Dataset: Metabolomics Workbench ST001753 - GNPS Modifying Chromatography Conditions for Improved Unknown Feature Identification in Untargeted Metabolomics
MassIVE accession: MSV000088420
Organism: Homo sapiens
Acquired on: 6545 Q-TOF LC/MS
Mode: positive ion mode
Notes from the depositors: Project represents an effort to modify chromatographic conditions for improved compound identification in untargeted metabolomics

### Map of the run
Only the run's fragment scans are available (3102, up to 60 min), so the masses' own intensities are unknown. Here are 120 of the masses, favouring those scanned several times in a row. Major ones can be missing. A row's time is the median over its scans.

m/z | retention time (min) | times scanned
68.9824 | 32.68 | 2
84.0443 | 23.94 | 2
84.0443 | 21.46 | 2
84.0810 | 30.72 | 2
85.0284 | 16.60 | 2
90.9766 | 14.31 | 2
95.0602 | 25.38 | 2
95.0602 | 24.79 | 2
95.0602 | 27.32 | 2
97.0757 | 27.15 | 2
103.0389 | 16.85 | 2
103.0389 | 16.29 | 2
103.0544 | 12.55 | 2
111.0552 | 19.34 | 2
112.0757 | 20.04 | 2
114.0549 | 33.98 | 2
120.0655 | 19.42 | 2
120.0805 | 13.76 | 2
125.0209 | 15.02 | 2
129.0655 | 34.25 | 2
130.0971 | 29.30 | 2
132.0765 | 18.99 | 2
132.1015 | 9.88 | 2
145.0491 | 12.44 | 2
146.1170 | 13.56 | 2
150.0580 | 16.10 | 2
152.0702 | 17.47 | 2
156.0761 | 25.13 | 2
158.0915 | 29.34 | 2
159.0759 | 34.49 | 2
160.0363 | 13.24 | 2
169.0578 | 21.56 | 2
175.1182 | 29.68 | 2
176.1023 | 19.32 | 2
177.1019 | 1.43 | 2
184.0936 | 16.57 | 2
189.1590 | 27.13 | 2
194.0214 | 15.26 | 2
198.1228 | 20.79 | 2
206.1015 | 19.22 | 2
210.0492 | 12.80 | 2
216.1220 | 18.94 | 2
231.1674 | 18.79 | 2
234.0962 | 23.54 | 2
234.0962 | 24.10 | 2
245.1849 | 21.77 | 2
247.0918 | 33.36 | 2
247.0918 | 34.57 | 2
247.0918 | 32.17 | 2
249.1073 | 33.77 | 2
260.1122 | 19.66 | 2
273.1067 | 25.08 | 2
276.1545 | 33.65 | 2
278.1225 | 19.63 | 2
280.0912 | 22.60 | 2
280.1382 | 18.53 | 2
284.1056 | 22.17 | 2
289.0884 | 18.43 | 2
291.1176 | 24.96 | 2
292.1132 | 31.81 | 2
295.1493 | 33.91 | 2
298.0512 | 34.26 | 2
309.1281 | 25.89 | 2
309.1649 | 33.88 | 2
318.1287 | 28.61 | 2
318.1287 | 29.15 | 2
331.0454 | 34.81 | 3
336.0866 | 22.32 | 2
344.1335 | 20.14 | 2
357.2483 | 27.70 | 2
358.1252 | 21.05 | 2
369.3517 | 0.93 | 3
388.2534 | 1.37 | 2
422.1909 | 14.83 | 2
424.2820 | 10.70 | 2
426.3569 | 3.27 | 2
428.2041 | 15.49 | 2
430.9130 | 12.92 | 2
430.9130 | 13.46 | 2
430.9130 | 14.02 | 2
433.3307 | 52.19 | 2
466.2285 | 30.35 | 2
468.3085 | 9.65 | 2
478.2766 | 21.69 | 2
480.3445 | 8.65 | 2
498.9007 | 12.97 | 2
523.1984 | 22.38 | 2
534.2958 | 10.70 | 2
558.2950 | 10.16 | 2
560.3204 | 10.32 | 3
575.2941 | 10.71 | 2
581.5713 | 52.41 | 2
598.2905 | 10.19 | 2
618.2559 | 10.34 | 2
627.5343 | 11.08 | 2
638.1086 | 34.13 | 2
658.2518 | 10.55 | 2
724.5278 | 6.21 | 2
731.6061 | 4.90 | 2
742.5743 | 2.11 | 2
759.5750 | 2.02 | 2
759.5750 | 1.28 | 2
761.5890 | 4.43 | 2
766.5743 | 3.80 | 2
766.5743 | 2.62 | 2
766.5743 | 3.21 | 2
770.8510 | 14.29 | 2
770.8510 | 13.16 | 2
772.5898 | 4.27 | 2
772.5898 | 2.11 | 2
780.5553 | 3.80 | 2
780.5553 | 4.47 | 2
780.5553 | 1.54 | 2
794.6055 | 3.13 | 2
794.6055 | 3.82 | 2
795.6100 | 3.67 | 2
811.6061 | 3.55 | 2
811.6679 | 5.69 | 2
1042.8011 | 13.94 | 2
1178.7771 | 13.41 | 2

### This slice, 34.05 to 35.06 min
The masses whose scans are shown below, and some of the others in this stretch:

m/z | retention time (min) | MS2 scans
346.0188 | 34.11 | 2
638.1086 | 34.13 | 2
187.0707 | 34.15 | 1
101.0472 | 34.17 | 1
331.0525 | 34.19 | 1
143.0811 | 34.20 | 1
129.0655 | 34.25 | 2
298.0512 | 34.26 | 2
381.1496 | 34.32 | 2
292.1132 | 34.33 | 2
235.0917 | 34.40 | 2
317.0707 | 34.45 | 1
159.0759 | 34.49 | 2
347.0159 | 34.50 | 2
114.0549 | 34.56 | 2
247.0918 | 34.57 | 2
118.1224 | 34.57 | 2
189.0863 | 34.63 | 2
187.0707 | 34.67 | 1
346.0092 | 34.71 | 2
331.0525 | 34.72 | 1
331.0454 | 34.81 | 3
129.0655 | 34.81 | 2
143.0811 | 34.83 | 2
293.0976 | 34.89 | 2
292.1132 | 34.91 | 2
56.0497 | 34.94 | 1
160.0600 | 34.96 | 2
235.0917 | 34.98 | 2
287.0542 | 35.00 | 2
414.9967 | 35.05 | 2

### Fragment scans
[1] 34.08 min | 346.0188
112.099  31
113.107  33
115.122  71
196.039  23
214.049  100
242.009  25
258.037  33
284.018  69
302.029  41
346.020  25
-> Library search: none. No confident formula. Losses from the precursor: CO2 to 302.029. Low-mass fragments fit 115.122 C6H15N2+, 113.107 C6H13N2+.

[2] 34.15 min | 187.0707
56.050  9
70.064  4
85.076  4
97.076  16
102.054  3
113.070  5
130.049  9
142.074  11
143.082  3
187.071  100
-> The ion is C7H11N2O4+.
Assigned peaks:
  56.050 = C3H6N+
  70.064 = C4H8N+
  85.076 = C4H9N2+
  97.076 = C5H9N2+
  102.054 = C4H8NO2+
  113.070 = C5H9N2O+
  130.049 = C5H8NO3+
  143.082 = C6H11N2O2+
  187.071 = C7H11N2O4+ (precursor)

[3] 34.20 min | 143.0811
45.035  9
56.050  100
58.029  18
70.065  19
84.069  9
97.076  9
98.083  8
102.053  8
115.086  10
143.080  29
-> The ion is C6H11N2O2+.
Assigned peaks:
  45.035 = C2H5O+
  56.050 = C3H6N+
  58.029 = C2H4NO+
  70.065 = C4H8N+
  97.076 = C5H9N2+
  115.086 = C5H11N2O+
  143.080 = C6H11N2O2+ (precursor)

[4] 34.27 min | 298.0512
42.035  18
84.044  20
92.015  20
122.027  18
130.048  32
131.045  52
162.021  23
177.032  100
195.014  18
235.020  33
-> Likely Cystinylglycine, NC(CSSCC(N)C(=O)NCC(=O)O)C(=O)O or a close isomer (C8H15N3O5S2, [M+H]+). Likely class: Carboxylic acids and derivatives. A better scan would help confirm this.
Assigned peaks:
  42.035 = C2H4N+
  84.044 = C4H6NO+
  92.015 = C2H6NOS+
  122.027 = C3H8NO2S+
  130.048 = C5H8NO3+
  131.045 = C4H7N2O3+
  162.021 = C5H8NO3S+
  177.032 = C5H9N2O3S+
  195.014 = C6H11O3S2+
  235.020 = C7H11N2O3S2+

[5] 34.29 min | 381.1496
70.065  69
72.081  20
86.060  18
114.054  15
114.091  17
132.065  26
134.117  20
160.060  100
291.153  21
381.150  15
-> Level 2: EGTA | C14H24N2O10 | [M+H]+ | O=C(O)CN(CCOCCOCCN(CC(=O)O)CC(=O)O)CC(=O)O.
Assigned peaks:
  70.065 = C4H8N+
  72.081 = C4H10N+
  86.060 = C4H8NO+
  114.054 = C5H8NO2+
  114.091 = C6H12NO+
  132.065 = C5H10NO3+
  134.117 = C6H16NO2+
  160.060 = C6H10NO4+ from *CCN(CC(=O)O)CC(=O)O
  291.153 = C12H23N2O6+
  381.150 = C14H25N2O10+ (precursor)

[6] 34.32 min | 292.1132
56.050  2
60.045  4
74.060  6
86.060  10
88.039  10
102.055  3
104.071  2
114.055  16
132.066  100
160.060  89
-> [M+H]+ of C10H17N3O7; best candidate, uncertain: NC(=O)CN(CCN(CC(=O)O)CC(=O)O)CC(=O)O.
Possible structures for C10H17N3O7 [M+H]+ (probability):
  0.51 NC(=O)CN(CCN(CC(=O)O)CC(=O)O)CC(=O)O
  0.49 other
Assigned peaks:
  60.045 = C2H6NO+
  74.060 = C3H8NO+
  86.060 = C4H8NO+
  88.039 = C3H6NO2+
  114.055 = C5H8NO2+
  132.066 = C5H10NO3+
  160.060 = C6H10NO4+

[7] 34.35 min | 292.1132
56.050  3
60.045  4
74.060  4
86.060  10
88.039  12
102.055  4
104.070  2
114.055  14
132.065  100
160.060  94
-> [M+H]+ of C10H17N3O7; best candidate, uncertain: NC(=O)CN(CCN(CC(=O)O)CC(=O)O)CC(=O)O.
Possible structures for C10H17N3O7 [M+H]+ (probability):
  0.51 NC(=O)CN(CCN(CC(=O)O)CC(=O)O)CC(=O)O
  0.49 other
Assigned peaks:
  74.060 = C3H8NO+
  86.060 = C4H8NO+
  88.039 = C3H6NO2+
  102.055 = C4H8NO2+
  114.055 = C5H8NO2+
  132.065 = C5H10NO3+
  160.060 = C6H10NO4+

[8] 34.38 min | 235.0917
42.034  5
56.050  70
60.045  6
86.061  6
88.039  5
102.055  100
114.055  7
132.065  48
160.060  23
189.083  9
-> [M+H]+ of C8H14N2O6; best candidate, uncertain: Ethylenediaminetriacetic acid, O=C(O)CNCCN(CC(=O)O)CC(=O)O.
Possible structures for C8H14N2O6 [M+H]+ (probability):
  0.50 Ethylenediaminetriacetic acid, O=C(O)CNCCN(CC(=O)O)CC(=O)O
  0.50 other
Assigned peaks:
  42.034 = C2H4N+
  56.050 = C3H6N+
  60.045 = C2H6NO+
  86.061 = C4H8NO+
  88.039 = C3H6NO2+
  102.055 = C4H8NO2+
  114.055 = C5H8NO2+
  132.065 = C5H10NO3+
  160.060 = C6H10NO4+

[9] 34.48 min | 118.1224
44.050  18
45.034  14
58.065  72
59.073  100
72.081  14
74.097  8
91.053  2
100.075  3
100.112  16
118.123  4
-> Likely N,N-Diethylethanolamine, CCN(CC)CCO (C6H15NO, [M+H]+).
Possible structures for C6H15NO [M+H]+ (probability):
  0.80 N,N-Diethylethanolamine, CCN(CC)CCO
  0.20 other
Assigned peaks:
  44.050 = C2H6N+
  45.034 = C2H5O+
  58.065 = C3H8N+
  72.081 = C4H10N+
  74.097 = C4H12N+
  100.112 = C6H14N+
  118.123 = C6H16NO+ (precursor)

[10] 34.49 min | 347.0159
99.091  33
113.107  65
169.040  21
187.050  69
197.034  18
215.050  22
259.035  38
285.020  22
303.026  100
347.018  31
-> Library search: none. No confident formula. Losses from the precursor: CO2 to 303.026. Low-mass fragments fit 113.107 C6H13N2+, 99.091 C5H11N2+.

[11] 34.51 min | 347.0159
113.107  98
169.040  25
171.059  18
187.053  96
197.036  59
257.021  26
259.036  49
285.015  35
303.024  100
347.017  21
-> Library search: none. No confident formula. Losses from the precursor: CO2 to 303.024. Low-mass fragments fit 113.107 C6H13N2+.

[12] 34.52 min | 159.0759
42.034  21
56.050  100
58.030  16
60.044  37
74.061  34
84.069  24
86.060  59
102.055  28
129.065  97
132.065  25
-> Ion C6H11N2O3+, likely [M+H]+ of C6H10N2O3; structure open.
Assigned peaks:
  42.034 = C2H4N+
  56.050 = C3H6N+
  60.044 = C2H6NO+
  74.061 = C3H8NO+
  86.060 = C4H8NO+
  102.055 = C4H8NO2+
  129.065 = C5H9N2O2+
  132.065 = C5H10NO3+

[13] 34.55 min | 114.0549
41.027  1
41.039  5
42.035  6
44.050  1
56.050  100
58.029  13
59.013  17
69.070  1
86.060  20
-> Ion C5H8NO2+, likely [M+H]+ of C5H7NO2; structure open.
Possible structures for C5H7NO2 [M+H]+ (probability):
  0.18 N-Methylsuccinimide, CN1C(=O)CCC1=O
  0.03 2-ethylidene-1,3-oxazolidin-4-one, CC=C1NC(=O)CO1
  0.79 other
Assigned peaks:
  41.039 = C3H5+
  42.035 = C2H4N+
  56.050 = C3H6N+
  58.029 = C2H4NO+
  59.013 = C2H3O2+
  86.060 = C4H8NO+

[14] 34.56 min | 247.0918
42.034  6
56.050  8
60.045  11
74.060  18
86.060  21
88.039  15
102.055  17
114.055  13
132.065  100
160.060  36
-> The ion is C9H15N2O6+. Likely class: Carboxylic acids and derivatives.
Possible structures (probability):
  0.17 O=C(O)CN(CO)CCN(CC(=O)O)CC(=O)O as [M+H-H2O]+
  0.06 C=[N+](CCN(CC(=O)O)CC(=O)O)CC(=O)O as [M]+
  0.77 other
Assigned peaks:
  42.034 = C2H4N+
  56.050 = C3H6N+
  60.045 = C2H6NO+
  74.060 = C3H8NO+
  86.060 = C4H8NO+
  88.039 = C3H6NO2+
  102.055 = C4H8NO2+
  114.055 = C5H8NO2+
  132.065 = C5H10NO3+
  160.060 = C6H10NO4+

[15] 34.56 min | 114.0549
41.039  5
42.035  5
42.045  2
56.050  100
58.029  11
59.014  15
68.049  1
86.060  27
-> Ion C5H8NO2+, likely [M+H]+ of C5H7NO2; structure open.
Possible structures for C5H7NO2 [M+H]+ (probability):
  0.18 N-Methylsuccinimide, CN1C(=O)CCC1=O
  0.03 2-ethylidene-1,3-oxazolidin-4-one, CC=C1NC(=O)CO1
  0.79 other
Assigned peaks:
  41.039 = C3H5+
  42.035 = C2H4N+
  56.050 = C3H6N+
  58.029 = C2H4NO+
  59.014 = C2H3O2+
  86.060 = C4H8NO+

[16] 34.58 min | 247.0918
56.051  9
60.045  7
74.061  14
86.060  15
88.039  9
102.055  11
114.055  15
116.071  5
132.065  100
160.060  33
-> The ion is C9H15N2O6+.
Possible structures (probability):
  0.17 O=C(O)CN(CO)CCN(CC(=O)O)CC(=O)O as [M+H-H2O]+
  0.06 C=[N+](CCN(CC(=O)O)CC(=O)O)CC(=O)O as [M]+
  0.77 other
Assigned peaks:
  56.051 = C3H6N+
  60.045 = C2H6NO+
  74.061 = C3H8NO+
  86.060 = C4H8NO+
  88.039 = C3H6NO2+
  102.055 = C4H8NO2+
  114.055 = C5H8NO2+
  116.071 = C5H10NO2+
  132.065 = C5H10NO3+
  160.060 = C6H10NO4+

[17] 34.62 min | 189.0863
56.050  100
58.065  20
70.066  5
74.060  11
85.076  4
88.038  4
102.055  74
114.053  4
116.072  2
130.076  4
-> Ion C7H13N2O4+, likely [M+H]+ of C7H12N2O4; structure open.
Possible structures for C7H12N2O4 [M+H]+ (probability):
  0.15 2-[3-(carboxymethyl)imidazolidin-1-yl]acetic acid, O=C(O)CN1CCN(CC(=O)O)C1
  0.85 other
Assigned peaks:
  56.050 = C3H6N+
  58.065 = C3H8N+
  70.066 = C4H8N+
  74.060 = C3H8NO+
  102.055 = C4H8NO2+

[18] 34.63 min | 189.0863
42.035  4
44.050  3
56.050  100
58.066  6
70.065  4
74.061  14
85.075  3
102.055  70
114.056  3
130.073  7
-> Ion C7H13N2O4+, likely [M+H]+ of C7H12N2O4; structure open.
Possible structures for C7H12N2O4 [M+H]+ (probability):
  0.14 2-[3-(carboxymethyl)imidazolidin-1-yl]acetic acid, O=C(O)CN1CCN(CC(=O)O)C1
  0.86 other
Assigned peaks:
  56.050 = C3H6N+
  58.066 = C3H8N+
  70.065 = C4H8N+
  74.061 = C3H8NO+
  102.055 = C4H8NO2+

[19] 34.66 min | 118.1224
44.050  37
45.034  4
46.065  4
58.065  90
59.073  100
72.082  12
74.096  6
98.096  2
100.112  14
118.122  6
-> Likely N,N-Diethylethanolamine, CCN(CC)CCO (C6H15NO, [M+H]+).
Possible structures for C6H15NO [M+H]+ (probability):
  0.80 N,N-Diethylethanolamine, CCN(CC)CCO
  0.20 other
Assigned peaks:
  44.050 = C2H6N+
  46.065 = C2H8N+
  58.065 = C3H8N+
  72.082 = C4H10N+
  74.096 = C4H12N+
  100.112 = C6H14N+
  118.122 = C6H16NO+ (precursor)

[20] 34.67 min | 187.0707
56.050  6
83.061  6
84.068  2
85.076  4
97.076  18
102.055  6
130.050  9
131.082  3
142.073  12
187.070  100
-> The ion is C7H11N2O4+.
Assigned peaks:
  56.050 = C3H6N+
  83.061 = C4H7N2+
  85.076 = C4H9N2+
  97.076 = C5H9N2+
  102.055 = C4H8NO2+
  130.050 = C5H8NO3+
  131.082 = C5H11N2O2+
  187.070 = C7H11N2O4+ (precursor)

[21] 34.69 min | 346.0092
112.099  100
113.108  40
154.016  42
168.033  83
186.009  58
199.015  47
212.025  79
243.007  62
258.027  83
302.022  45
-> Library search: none. Formula candidates: C9H13KN3O7S+ 0.10. Low-mass fragments fit 113.108 C6H13N2+.

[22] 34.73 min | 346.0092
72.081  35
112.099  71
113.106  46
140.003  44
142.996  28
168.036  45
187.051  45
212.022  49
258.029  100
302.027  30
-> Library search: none. No confident formula. Low-mass fragments fit 72.081 C4H10N+.

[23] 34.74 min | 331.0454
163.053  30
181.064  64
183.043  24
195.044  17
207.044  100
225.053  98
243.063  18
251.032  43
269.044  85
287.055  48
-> Reads as calcium adduct ion (CaC10H15N2O8+).

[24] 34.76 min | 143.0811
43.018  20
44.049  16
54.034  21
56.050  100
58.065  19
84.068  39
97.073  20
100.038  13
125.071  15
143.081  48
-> Ion C6H11N2O2+, likely [M+H]+ of C6H10N2O2; structure open.
Assigned peaks:
  43.018 = C2H3O+
  44.049 = C2H6N+
  54.034 = C3H4N+
  56.050 = C3H6N+
  58.065 = C3H8N+
  100.038 = C4H6NO2+
  125.071 = C6H9N2O+
  143.081 = C6H11N2O2+ (precursor)

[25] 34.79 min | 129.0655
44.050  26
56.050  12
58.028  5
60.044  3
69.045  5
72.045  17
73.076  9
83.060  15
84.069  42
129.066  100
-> Ion C5H9N2O2+, likely [M+H]+ of C5H8N2O2; structure open.
Possible structures for C5H8N2O2 [M+H]+ (probability):
  0.13 2-(4,5-dihydroimidazol-1-yl)acetic acid, O=C(O)CN1C=NCC1 (in silico)
  0.05 1,2,3,6-tetrahydropyrazine-5-carboxylic acid, O=C(O)C1=NCCNC1
  0.04 3-methyl-4,5-dihydroimidazole-4-carboxylic acid, CN1C=NCC1C(=O)O
  0.04 1-methyl-4,5-dihydroimidazole-4-carboxylic acid, CN1C=NC(C(=O)O)C1
  0.74 other
Assigned peaks:
  44.050 = C2H6N+
  56.050 = C3H6N+
  58.028 = C2H4NO+
  60.044 = C2H6NO+
  69.045 = C3H5N2+
  72.045 = C3H6NO+
  73.076 = C3H9N2+
  83.060 = C4H7N2+
  129.066 = C5H9N2O2+ (precursor)

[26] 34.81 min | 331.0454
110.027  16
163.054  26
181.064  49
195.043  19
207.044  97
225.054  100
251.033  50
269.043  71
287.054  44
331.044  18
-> Reads as calcium adduct ion (CaC10H15N2O8+).

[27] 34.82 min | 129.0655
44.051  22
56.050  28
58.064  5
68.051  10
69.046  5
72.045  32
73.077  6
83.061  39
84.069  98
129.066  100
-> Ion C5H9N2O2+, likely [M+H]+ of C5H8N2O2; structure open.
Possible structures for C5H8N2O2 [M+H]+ (probability):
  0.13 2-(4,5-dihydroimidazol-1-yl)acetic acid, O=C(O)CN1C=NCC1 (in silico)
  0.05 1,2,3,6-tetrahydropyrazine-5-carboxylic acid, O=C(O)C1=NCCNC1
  0.04 3-methyl-4,5-dihydroimidazole-4-carboxylic acid, CN1C=NCC1C(=O)O
  0.04 1-methyl-4,5-dihydroimidazole-4-carboxylic acid, CN1C=NC(C(=O)O)C1
  0.74 other
Assigned peaks:
  44.051 = C2H6N+
  56.050 = C3H6N+
  58.064 = C3H8N+
  68.051 = C4H6N+
  69.046 = C3H5N2+
  72.045 = C3H6NO+
  73.077 = C3H9N2+
  83.061 = C4H7N2+
  129.066 = C5H9N2O2+ (precursor)

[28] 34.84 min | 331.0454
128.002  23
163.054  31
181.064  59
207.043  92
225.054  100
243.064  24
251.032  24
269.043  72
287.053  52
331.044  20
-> Reads as calcium adduct ion (CaC10H15N2O8+).

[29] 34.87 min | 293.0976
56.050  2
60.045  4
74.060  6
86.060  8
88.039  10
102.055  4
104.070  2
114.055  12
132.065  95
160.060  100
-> Neutral formula C10H16N2O8 ([M+H]+); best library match EDTA, SMILES O=C(O)CN(CCN(CC(=O)O)CC(=O)O)CC(=O)O.
Assigned peaks:
  56.050 = C3H6N+
  60.045 = C2H6NO+
  74.060 = C3H8NO+
  86.060 = C4H8NO+
  88.039 = C3H6NO2+
  102.055 = C4H8NO2+
  104.070 = C4H10NO2+
  114.055 = C5H8NO2+
  132.065 = C5H10NO3+
  160.060 = C6H10NO4+ from *CCN(CC(=O)O)CC(=O)O

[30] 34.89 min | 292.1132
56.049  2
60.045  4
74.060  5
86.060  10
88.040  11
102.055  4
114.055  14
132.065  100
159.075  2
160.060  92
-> [M+H]+ of C10H17N3O7; best candidate, uncertain: NC(=O)CN(CCN(CC(=O)O)CC(=O)O)CC(=O)O. Likely class: Carboxylic acids and derivatives.
Possible structures for C10H17N3O7 [M+H]+ (probability):
  0.51 NC(=O)CN(CCN(CC(=O)O)CC(=O)O)CC(=O)O
  0.49 other
Assigned peaks:
  74.060 = C3H8NO+
  86.060 = C4H8NO+
  88.040 = C3H6NO2+
  114.055 = C5H8NO2+
  132.065 = C5H10NO3+
  160.060 = C6H10NO4+

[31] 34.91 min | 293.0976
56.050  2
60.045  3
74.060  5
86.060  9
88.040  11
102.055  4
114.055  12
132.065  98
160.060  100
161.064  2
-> [M+H]+ of EDTA (C10H16N2O8); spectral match. O=C(O)CN(CCN(CC(=O)O)CC(=O)O)CC(=O)O.
Assigned peaks:
  56.050 = C3H6N+
  60.045 = C2H6NO+
  74.060 = C3H8NO+
  86.060 = C4H8NO+
  88.040 = C3H6NO2+
  102.055 = C4H8NO2+
  114.055 = C5H8NO2+
  132.065 = C5H10NO3+
  160.060 = C6H10NO4+ from *CCN(CC(=O)O)CC(=O)O

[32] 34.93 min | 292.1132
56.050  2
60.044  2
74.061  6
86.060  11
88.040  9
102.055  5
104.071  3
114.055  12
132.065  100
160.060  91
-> [M+H]+ of C10H17N3O7; best candidate, uncertain: NC(=O)CN(CCN(CC(=O)O)CC(=O)O)CC(=O)O.
Possible structures for C10H17N3O7 [M+H]+ (probability):
  0.51 NC(=O)CN(CCN(CC(=O)O)CC(=O)O)CC(=O)O
  0.49 other
Assigned peaks:
  74.061 = C3H8NO+
  86.060 = C4H8NO+
  88.040 = C3H6NO2+
  102.055 = C4H8NO2+
  114.055 = C5H8NO2+
  132.065 = C5H10NO3+
  160.060 = C6H10NO4+

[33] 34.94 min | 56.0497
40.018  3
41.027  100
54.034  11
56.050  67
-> Ion formula probably C3H6N+. Possibly formed in the source.

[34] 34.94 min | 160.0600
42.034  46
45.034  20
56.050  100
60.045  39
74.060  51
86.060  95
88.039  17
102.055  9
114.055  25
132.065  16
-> The ion is C6H10NO4+. Likely class: Carboxylic acids and derivatives.
Assigned peaks:
  42.034 = C2H4N+
  45.034 = C2H5O+
  56.050 = C3H6N+
  60.045 = C2H6NO+
  74.060 = C3H8NO+
  86.060 = C4H8NO+
  88.039 = C3H6NO2+
  102.055 = C4H8NO2+
  114.055 = C5H8NO2+
  132.065 = C5H10NO3+

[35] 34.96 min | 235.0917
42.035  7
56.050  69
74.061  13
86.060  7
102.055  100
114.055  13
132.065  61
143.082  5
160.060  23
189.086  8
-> Tentatively Ethylenediaminetriacetic acid, O=C(O)CNCCN(CC(=O)O)CC(=O)O or a related isomer (C8H14N2O6, [M+H]+).
Possible structures for C8H14N2O6 [M+H]+ (probability):
  0.41 Ethylenediaminetriacetic acid, O=C(O)CNCCN(CC(=O)O)CC(=O)O
  0.59 other
Assigned peaks:
  42.035 = C2H4N+
  56.050 = C3H6N+
  74.061 = C3H8NO+
  86.060 = C4H8NO+
  102.055 = C4H8NO2+
  114.055 = C5H8NO2+
  132.065 = C5H10NO3+
  143.082 = C6H11N2O2+
  160.060 = C6H10NO4+
  189.086 = C7H13N2O4+

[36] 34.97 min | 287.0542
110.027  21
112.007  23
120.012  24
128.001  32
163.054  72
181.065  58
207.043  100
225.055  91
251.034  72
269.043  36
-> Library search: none. Formula candidates: C7H15N2O8S+ 0.09. Losses from the precursor: H2O to 269.043, 2 H2O to 251.034.

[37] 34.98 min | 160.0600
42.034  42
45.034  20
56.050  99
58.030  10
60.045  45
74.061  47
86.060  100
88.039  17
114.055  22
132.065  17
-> The ion is C6H10NO4+. Likely class: Carboxylic acids and derivatives.
Assigned peaks:
  42.034 = C2H4N+
  45.034 = C2H5O+
  56.050 = C3H6N+
  58.030 = C2H4NO+
  60.045 = C2H6NO+
  74.061 = C3H8NO+
  86.060 = C4H8NO+
  88.039 = C3H6NO2+
  114.055 = C5H8NO2+
  132.065 = C5H10NO3+

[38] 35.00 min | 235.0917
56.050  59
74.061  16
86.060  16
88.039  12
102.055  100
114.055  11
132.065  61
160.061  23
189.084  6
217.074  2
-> Tentatively Ethylenediaminetriacetic acid, O=C(O)CNCCN(CC(=O)O)CC(=O)O or a related isomer (C8H14N2O6, [M+H]+).
Possible structures for C8H14N2O6 [M+H]+ (probability):
  0.41 Ethylenediaminetriacetic acid, O=C(O)CNCCN(CC(=O)O)CC(=O)O
  0.59 other
Assigned peaks:
  56.050 = C3H6N+
  74.061 = C3H8NO+
  86.060 = C4H8NO+
  88.039 = C3H6NO2+
  102.055 = C4H8NO2+
  114.055 = C5H8NO2+
  132.065 = C5H10NO3+
  160.061 = C6H10NO4+

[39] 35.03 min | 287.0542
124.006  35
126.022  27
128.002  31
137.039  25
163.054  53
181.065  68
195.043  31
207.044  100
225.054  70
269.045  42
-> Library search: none. Formula candidates: C7H15N2O8S+ 0.11; C9H12N4O5P+ 0.09. Losses from the precursor: H2O to 269.045.

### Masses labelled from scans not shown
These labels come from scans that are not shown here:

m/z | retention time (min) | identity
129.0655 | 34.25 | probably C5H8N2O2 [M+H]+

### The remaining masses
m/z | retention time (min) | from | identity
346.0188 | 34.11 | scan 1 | unknown
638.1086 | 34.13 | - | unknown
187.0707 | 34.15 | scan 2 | C7H11N2O4+
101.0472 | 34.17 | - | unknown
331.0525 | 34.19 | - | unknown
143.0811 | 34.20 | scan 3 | C6H11N2O2+
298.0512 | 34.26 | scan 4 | likely Cystinylglycine or an isomer, C8H15N3O5S2 [M+H]+
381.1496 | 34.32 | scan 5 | putatively EGTA, C14H24N2O10 [M+H]+, usually a lab contaminant
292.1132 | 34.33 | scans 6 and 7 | tentatively NC(=O)CN(CCN(CC(=O)O)CC(=O)O)CC(=O)O, C10H17N3O7 [M+H]+, usually a lab contaminant
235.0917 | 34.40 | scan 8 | tentatively Ethylenediaminetriacetic acid, C8H14N2O6 [M+H]+
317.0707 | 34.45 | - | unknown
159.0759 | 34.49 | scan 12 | probably C6H10N2O3 [M+H]+
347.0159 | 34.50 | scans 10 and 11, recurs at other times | unknown (perhaps background, or a peak's tail)
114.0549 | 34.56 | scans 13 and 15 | probably C5H7NO2 [M+H]+
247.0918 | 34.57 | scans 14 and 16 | C9H15N2O6+
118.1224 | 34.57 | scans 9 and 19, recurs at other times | likely N,N-Diethylethanolamine, C6H15NO [M+H]+, usually a lab contaminant (perhaps background, or a peak's tail)
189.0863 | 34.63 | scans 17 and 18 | probably C7H12N2O4 [M+H]+
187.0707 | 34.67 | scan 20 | C7H11N2O4+
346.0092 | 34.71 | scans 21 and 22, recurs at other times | unknown (perhaps background, or a peak's tail)
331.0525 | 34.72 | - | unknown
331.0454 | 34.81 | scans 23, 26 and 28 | probably a calcium adduct ion
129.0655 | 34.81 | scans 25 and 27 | probably C5H8N2O2 [M+H]+
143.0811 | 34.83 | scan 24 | probably C6H10N2O2 [M+H]+
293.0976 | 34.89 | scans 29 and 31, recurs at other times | putatively EDTA, C10H16N2O8 [M+H]+, usually a lab contaminant (perhaps background, or a peak's tail)
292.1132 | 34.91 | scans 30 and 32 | tentatively NC(=O)CN(CCN(CC(=O)O)CC(=O)O)CC(=O)O, C10H17N3O7 [M+H]+, usually a lab contaminant
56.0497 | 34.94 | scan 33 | tentatively C3H6N+
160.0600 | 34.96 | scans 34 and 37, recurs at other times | C6H10NO4+ (perhaps background, or a peak's tail)
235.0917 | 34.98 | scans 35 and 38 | tentatively Ethylenediaminetriacetic acid or an isomer, C8H14N2O6 [M+H]+
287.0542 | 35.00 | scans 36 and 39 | unknown
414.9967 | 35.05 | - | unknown